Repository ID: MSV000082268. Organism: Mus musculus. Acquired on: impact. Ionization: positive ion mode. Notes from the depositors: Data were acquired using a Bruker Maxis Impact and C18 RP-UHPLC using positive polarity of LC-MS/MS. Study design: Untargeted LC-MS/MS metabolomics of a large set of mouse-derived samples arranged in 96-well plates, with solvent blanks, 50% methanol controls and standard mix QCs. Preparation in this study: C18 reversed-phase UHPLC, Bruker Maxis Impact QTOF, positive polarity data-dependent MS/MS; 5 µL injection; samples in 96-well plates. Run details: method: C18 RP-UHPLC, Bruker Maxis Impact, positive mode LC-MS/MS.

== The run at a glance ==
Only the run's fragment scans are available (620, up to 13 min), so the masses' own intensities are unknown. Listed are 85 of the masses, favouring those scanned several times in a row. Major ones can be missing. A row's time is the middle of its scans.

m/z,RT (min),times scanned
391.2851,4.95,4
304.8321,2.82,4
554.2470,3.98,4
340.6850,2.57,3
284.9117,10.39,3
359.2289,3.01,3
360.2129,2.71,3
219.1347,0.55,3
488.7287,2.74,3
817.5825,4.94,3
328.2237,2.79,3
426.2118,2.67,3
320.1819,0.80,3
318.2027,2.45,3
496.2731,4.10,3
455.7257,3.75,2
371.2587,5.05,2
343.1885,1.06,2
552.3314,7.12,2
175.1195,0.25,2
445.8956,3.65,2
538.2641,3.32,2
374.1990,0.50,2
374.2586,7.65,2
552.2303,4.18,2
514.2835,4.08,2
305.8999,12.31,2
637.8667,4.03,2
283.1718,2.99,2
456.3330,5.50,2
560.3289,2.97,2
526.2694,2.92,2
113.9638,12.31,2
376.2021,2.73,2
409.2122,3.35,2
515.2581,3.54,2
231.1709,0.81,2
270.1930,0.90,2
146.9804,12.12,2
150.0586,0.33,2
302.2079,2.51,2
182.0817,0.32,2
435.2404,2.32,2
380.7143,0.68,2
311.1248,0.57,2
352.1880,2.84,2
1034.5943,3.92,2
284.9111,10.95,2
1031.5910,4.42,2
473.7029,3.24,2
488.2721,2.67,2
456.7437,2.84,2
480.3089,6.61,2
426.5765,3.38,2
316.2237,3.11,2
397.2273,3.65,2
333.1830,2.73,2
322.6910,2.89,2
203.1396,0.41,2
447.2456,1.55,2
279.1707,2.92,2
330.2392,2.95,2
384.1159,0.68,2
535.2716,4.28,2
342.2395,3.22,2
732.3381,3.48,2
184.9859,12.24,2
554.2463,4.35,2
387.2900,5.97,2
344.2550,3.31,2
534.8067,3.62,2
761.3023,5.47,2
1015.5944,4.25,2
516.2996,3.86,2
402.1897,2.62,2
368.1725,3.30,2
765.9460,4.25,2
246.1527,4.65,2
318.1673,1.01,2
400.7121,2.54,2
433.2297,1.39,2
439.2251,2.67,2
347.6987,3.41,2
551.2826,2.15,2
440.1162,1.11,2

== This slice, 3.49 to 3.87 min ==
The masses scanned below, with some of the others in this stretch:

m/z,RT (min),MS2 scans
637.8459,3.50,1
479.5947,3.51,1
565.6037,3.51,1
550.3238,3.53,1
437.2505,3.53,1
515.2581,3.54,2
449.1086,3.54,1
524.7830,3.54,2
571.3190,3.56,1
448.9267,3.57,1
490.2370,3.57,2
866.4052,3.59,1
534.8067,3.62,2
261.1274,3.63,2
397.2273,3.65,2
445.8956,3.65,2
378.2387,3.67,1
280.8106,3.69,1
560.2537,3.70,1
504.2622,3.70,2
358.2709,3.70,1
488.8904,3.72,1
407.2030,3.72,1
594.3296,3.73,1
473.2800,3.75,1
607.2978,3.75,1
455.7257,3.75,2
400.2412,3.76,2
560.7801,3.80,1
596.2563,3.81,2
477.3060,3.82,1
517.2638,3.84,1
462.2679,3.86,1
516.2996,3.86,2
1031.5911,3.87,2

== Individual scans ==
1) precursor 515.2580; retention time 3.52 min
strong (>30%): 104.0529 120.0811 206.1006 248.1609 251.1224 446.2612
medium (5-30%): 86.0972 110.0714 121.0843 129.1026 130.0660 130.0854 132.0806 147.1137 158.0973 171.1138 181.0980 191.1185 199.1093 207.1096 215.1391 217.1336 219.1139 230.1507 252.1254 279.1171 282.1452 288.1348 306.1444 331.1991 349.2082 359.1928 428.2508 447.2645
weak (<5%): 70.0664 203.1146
By mass alone: 158.0973 C11H12N+, 132.0806 C9H10N+, 130.0660 C9H8N+, 110.0714 C5H8N3+, 86.0972 C5H12N+. Ranked ion formulas (unconfirmed): C28H39N2O5S+, score 0.45. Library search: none.

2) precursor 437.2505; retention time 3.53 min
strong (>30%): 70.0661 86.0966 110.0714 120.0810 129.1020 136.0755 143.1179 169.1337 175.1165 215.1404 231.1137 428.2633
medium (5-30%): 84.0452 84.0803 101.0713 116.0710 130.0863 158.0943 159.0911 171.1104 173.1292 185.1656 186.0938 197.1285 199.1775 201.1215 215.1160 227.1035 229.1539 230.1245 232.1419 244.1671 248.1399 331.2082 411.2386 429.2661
By mass alone: 130.0863 C6H12NO2+, 116.0710 C5H10NO2+, 110.0714 C5H8N3+, 101.0713 C4H9N2O+, 86.0966 C5H12N+, 84.0803 C5H10N+, 84.0452 C4H6NO+. Possible markers: 110.0714 (histidine immonium), 86.0966 (leucine or isoleucine immonium), 84.0452 (glutamate or glutamine fragment). No formula scored well. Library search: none.

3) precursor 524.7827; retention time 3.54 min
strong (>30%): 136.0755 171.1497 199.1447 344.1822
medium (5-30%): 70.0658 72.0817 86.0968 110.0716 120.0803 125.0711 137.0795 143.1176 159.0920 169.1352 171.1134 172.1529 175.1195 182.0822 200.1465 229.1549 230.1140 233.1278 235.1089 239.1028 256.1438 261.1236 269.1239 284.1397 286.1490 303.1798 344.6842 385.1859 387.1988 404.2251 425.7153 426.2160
By mass alone: 171.1497 C9H19N2O+, 171.1134 C8H15N2O2+, 159.0920 C10H11N2+, 125.0711 C6H9N2O+, 86.0968 C5H12N+, 72.0817 C4H10N+, 70.0658 C4H8N+. Possible markers: 159.0920 (tryptophan immonium), 86.0968 (leucine or isoleucine immonium). No formula scored well. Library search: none.

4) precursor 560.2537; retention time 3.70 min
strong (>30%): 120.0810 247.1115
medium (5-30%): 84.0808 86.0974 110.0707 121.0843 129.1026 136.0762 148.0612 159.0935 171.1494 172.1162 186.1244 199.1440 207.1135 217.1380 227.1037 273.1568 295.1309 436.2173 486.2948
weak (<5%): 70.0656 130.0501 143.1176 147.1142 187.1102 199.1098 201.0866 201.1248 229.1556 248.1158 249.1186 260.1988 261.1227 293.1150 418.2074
By mass alone: 110.0707 C5H8N3+, 86.0974 C5H12N+, 84.0808 C5H10N+. No formula scored well. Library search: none.

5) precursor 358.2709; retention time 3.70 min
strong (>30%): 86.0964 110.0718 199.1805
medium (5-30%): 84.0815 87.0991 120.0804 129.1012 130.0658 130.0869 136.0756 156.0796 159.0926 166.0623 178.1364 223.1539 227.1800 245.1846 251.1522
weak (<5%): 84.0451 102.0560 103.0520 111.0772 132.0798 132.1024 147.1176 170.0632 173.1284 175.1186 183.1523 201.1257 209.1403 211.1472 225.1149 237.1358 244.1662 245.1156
Likely formula C18H35N3O4 ([M+H]+, ion C18H36N3O4+). Estimated probability 0.95.
Chance of each structure for C18H35N3O4 [M+H]+:
Leu-leu-leu, CC(C)CC(N)C(=O)NC(CC(C)C)C(=O)NC(CC(C)C)C(=O)O (0.13)
Leu-Leu-Ile, CCC(C)C(NC(=O)C(CC(C)C)NC(=O)C(N)CC(C)C)C(=O)O (0.04)
Ile-Ile-Ile, CCC(C)C(N)C(=O)NC(C(=O)NC(C(=O)O)C(C)CC)C(C)CC (0.03)
none of these (0.80)
Fragment ions:
227.1800: C17H23+
199.1805: C11H23N2O+
166.0623: C7H8N3O2+
159.0926: C10H11N2+
147.1176: C11H15+
130.0869: C6H12NO2+
130.0658: C9H8N+
110.0718: C5H8N3+
102.0560: C4H8NO2+
86.0964: C5H12N+
84.0815: C5H10N+
84.0451: C4H6NO+

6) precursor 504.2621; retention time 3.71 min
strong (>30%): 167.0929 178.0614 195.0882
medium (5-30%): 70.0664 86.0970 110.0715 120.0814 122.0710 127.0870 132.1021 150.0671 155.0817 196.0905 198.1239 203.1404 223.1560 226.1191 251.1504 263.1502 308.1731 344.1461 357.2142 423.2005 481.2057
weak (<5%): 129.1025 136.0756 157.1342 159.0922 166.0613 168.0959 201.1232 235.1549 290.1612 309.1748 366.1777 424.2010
By mass alone: 155.0817 C7H11N2O2+, 132.1021 C6H14NO2+, 127.0870 C6H11N2O+, 122.0710 C6H8N3+, 110.0715 C5H8N3+, 86.0970 C5H12N+. Possible markers: 110.0715 (histidine immonium), 86.0970 (leucine or isoleucine immonium). No formula scored well. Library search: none.

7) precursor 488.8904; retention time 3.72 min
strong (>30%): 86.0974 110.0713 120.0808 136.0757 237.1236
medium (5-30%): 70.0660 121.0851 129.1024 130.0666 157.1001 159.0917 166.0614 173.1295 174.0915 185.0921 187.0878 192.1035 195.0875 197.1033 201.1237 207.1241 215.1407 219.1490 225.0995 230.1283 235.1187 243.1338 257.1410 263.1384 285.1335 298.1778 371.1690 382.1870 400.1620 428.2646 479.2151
By mass alone: 159.0917 C10H11N2+, 110.0713 C5H8N3+, 70.0660 C4H8N+. Possible markers: 110.0713 (histidine immonium). No formula scored well. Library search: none.

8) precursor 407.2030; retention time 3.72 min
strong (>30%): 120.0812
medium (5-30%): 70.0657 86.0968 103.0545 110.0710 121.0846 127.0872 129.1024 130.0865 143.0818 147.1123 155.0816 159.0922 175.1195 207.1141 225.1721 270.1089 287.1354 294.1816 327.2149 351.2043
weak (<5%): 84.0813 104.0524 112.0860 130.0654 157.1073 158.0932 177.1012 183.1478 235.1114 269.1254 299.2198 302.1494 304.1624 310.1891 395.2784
By mass alone: 159.0922 C10H11N2+, 155.0816 C7H11N2O2+, 147.1123 C6H15N2O2+, 143.0818 C6H11N2O2+, 130.0865 C6H12NO2+, 127.0872 C6H11N2O+, 110.0710 C5H8N3+, 103.0545 C8H7+, 86.0968 C5H12N+, 70.0657 C4H8N+. No formula scored well. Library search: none.

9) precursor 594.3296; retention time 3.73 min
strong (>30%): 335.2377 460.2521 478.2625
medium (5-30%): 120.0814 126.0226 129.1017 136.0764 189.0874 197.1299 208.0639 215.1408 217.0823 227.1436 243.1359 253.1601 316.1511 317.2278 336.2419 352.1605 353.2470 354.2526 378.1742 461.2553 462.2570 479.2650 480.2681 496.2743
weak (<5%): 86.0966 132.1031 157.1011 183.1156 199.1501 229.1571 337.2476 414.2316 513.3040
No formula scored well. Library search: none.

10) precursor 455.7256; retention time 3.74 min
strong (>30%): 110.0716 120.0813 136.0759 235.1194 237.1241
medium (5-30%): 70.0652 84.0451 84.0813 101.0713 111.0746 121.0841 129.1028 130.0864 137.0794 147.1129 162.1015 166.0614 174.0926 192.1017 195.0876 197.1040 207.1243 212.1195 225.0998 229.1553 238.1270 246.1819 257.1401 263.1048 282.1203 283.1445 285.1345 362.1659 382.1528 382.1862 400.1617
By mass alone: 147.1129 C6H15N2O2+, 130.0864 C6H12NO2+, 110.0716 C5H8N3+, 101.0713 C4H9N2O+, 84.0813 C5H10N+, 84.0451 C4H6NO+, 70.0652 C4H8N+. Possible markers: 110.0716 (histidine immonium). No formula scored well. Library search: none.

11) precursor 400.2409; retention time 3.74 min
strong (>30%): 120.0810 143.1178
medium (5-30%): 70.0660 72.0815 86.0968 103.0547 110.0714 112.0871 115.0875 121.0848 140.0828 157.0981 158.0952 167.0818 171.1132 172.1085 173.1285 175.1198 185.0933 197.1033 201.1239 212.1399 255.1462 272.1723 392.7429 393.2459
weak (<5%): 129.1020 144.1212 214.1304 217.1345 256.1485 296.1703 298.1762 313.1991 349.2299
By mass alone: 171.1132 C8H15N2O2+, 167.0818 C8H11N2O2+, 115.0875 C5H11N2O+, 112.0871 C5H10N3+, 110.0714 C5H8N3+, 103.0547 C8H7+, 86.0968 C5H12N+, 72.0815 C4H10N+, 70.0660 C4H8N+. Possible markers: 70.0660 (proline immonium). No formula scored well. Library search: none.

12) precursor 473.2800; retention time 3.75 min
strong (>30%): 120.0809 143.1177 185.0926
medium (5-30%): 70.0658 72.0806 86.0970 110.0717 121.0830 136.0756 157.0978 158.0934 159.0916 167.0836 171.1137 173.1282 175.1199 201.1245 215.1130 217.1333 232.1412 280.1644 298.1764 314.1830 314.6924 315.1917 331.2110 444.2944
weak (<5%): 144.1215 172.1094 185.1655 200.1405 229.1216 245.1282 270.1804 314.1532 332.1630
By mass alone: 159.0916 C10H11N2+, 157.0978 C7H13N2O2+, 86.0970 C5H12N+, 72.0806 C4H10N+, 70.0658 C4H8N+. No formula scored well. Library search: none.

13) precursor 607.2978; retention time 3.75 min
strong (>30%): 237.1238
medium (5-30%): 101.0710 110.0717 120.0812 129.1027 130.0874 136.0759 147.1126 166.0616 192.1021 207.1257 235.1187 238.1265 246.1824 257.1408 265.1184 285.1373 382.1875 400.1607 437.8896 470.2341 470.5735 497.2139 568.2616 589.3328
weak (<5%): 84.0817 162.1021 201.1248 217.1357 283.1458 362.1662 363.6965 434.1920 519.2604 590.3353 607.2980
By mass alone: 147.1126 C6H15N2O2+, 101.0710 C4H9N2O+. No formula scored well. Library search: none.

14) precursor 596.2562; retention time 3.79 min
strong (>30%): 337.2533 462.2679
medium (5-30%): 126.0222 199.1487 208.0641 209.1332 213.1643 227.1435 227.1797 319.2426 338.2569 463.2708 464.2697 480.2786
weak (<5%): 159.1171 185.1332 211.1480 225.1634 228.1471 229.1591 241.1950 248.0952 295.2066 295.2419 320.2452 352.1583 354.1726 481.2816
Ion formula C26H46NO10S2+; adduct and structure open.

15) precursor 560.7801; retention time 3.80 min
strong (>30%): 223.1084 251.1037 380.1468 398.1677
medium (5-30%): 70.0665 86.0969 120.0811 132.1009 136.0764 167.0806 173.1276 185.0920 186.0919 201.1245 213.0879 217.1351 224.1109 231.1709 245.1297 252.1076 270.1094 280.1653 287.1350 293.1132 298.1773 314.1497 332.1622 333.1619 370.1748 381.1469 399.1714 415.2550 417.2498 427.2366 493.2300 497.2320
By mass alone: 86.0969 C5H12N+. No formula scored well. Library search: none.

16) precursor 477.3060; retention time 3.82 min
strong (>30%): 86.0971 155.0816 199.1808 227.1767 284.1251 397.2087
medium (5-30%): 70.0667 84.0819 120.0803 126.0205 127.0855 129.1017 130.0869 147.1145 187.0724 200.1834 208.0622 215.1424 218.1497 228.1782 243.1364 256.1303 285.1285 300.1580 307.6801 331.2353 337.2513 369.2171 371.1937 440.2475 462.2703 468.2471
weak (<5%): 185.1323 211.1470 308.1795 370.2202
Best ion formula, uncertain: C25H41N4O5+. This scan alone may not settle the call. Estimated probability 0.68.
Fragment ions:
369.2171: C22H29N2O3+
331.2353: C15H31N4O4+
300.1580: C16H20N4O2+•
284.1251: C12H18N3O5+
256.1303: C11H18N3O4+
227.1767: C12H23N2O2+
218.1497: C9H20N3O3+
199.1808: C11H23N2O+
187.0724: C7H11N2O4+
185.1323: C14H17+
155.0816: C7H11N2O2+
130.0869: C6H12NO2+
86.0971: C5H12N+
84.0819: C5H10N+

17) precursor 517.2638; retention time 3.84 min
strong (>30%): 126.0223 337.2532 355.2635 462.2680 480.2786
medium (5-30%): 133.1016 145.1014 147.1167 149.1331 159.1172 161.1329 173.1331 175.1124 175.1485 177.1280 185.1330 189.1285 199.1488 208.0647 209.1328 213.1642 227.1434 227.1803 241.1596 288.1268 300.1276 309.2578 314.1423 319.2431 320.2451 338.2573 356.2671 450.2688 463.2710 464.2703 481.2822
Best ion formula, uncertain: C21H37N6O9+. This spectrum alone may not be enough to confirm it.

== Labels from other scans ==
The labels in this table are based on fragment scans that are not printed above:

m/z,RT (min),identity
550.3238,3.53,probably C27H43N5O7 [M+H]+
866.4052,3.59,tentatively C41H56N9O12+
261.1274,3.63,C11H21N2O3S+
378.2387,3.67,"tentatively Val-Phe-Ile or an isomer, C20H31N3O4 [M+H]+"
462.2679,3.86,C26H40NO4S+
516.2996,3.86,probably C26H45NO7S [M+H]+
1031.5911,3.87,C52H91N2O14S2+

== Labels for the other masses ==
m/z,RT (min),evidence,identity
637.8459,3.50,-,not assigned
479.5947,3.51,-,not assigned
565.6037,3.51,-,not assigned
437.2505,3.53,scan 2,not assigned
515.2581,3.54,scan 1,not assigned
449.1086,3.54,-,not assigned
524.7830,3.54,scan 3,not assigned
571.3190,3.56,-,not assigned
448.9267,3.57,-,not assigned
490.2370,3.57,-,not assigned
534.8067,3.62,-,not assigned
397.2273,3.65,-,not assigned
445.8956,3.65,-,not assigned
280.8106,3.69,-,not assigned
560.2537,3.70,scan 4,not assigned
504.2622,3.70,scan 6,not assigned
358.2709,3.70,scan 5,probably C18H35N3O4 [M+H]+
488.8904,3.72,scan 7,not assigned
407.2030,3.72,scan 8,not assigned
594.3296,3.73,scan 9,not assigned
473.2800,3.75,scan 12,not assigned
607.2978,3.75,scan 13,not assigned
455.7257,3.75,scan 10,not assigned
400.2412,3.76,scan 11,not assigned
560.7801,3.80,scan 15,not assigned
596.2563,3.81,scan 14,probably C26H46NO10S2+
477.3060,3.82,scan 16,tentatively C25H41N4O5+
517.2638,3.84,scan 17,tentatively C21H37N6O9+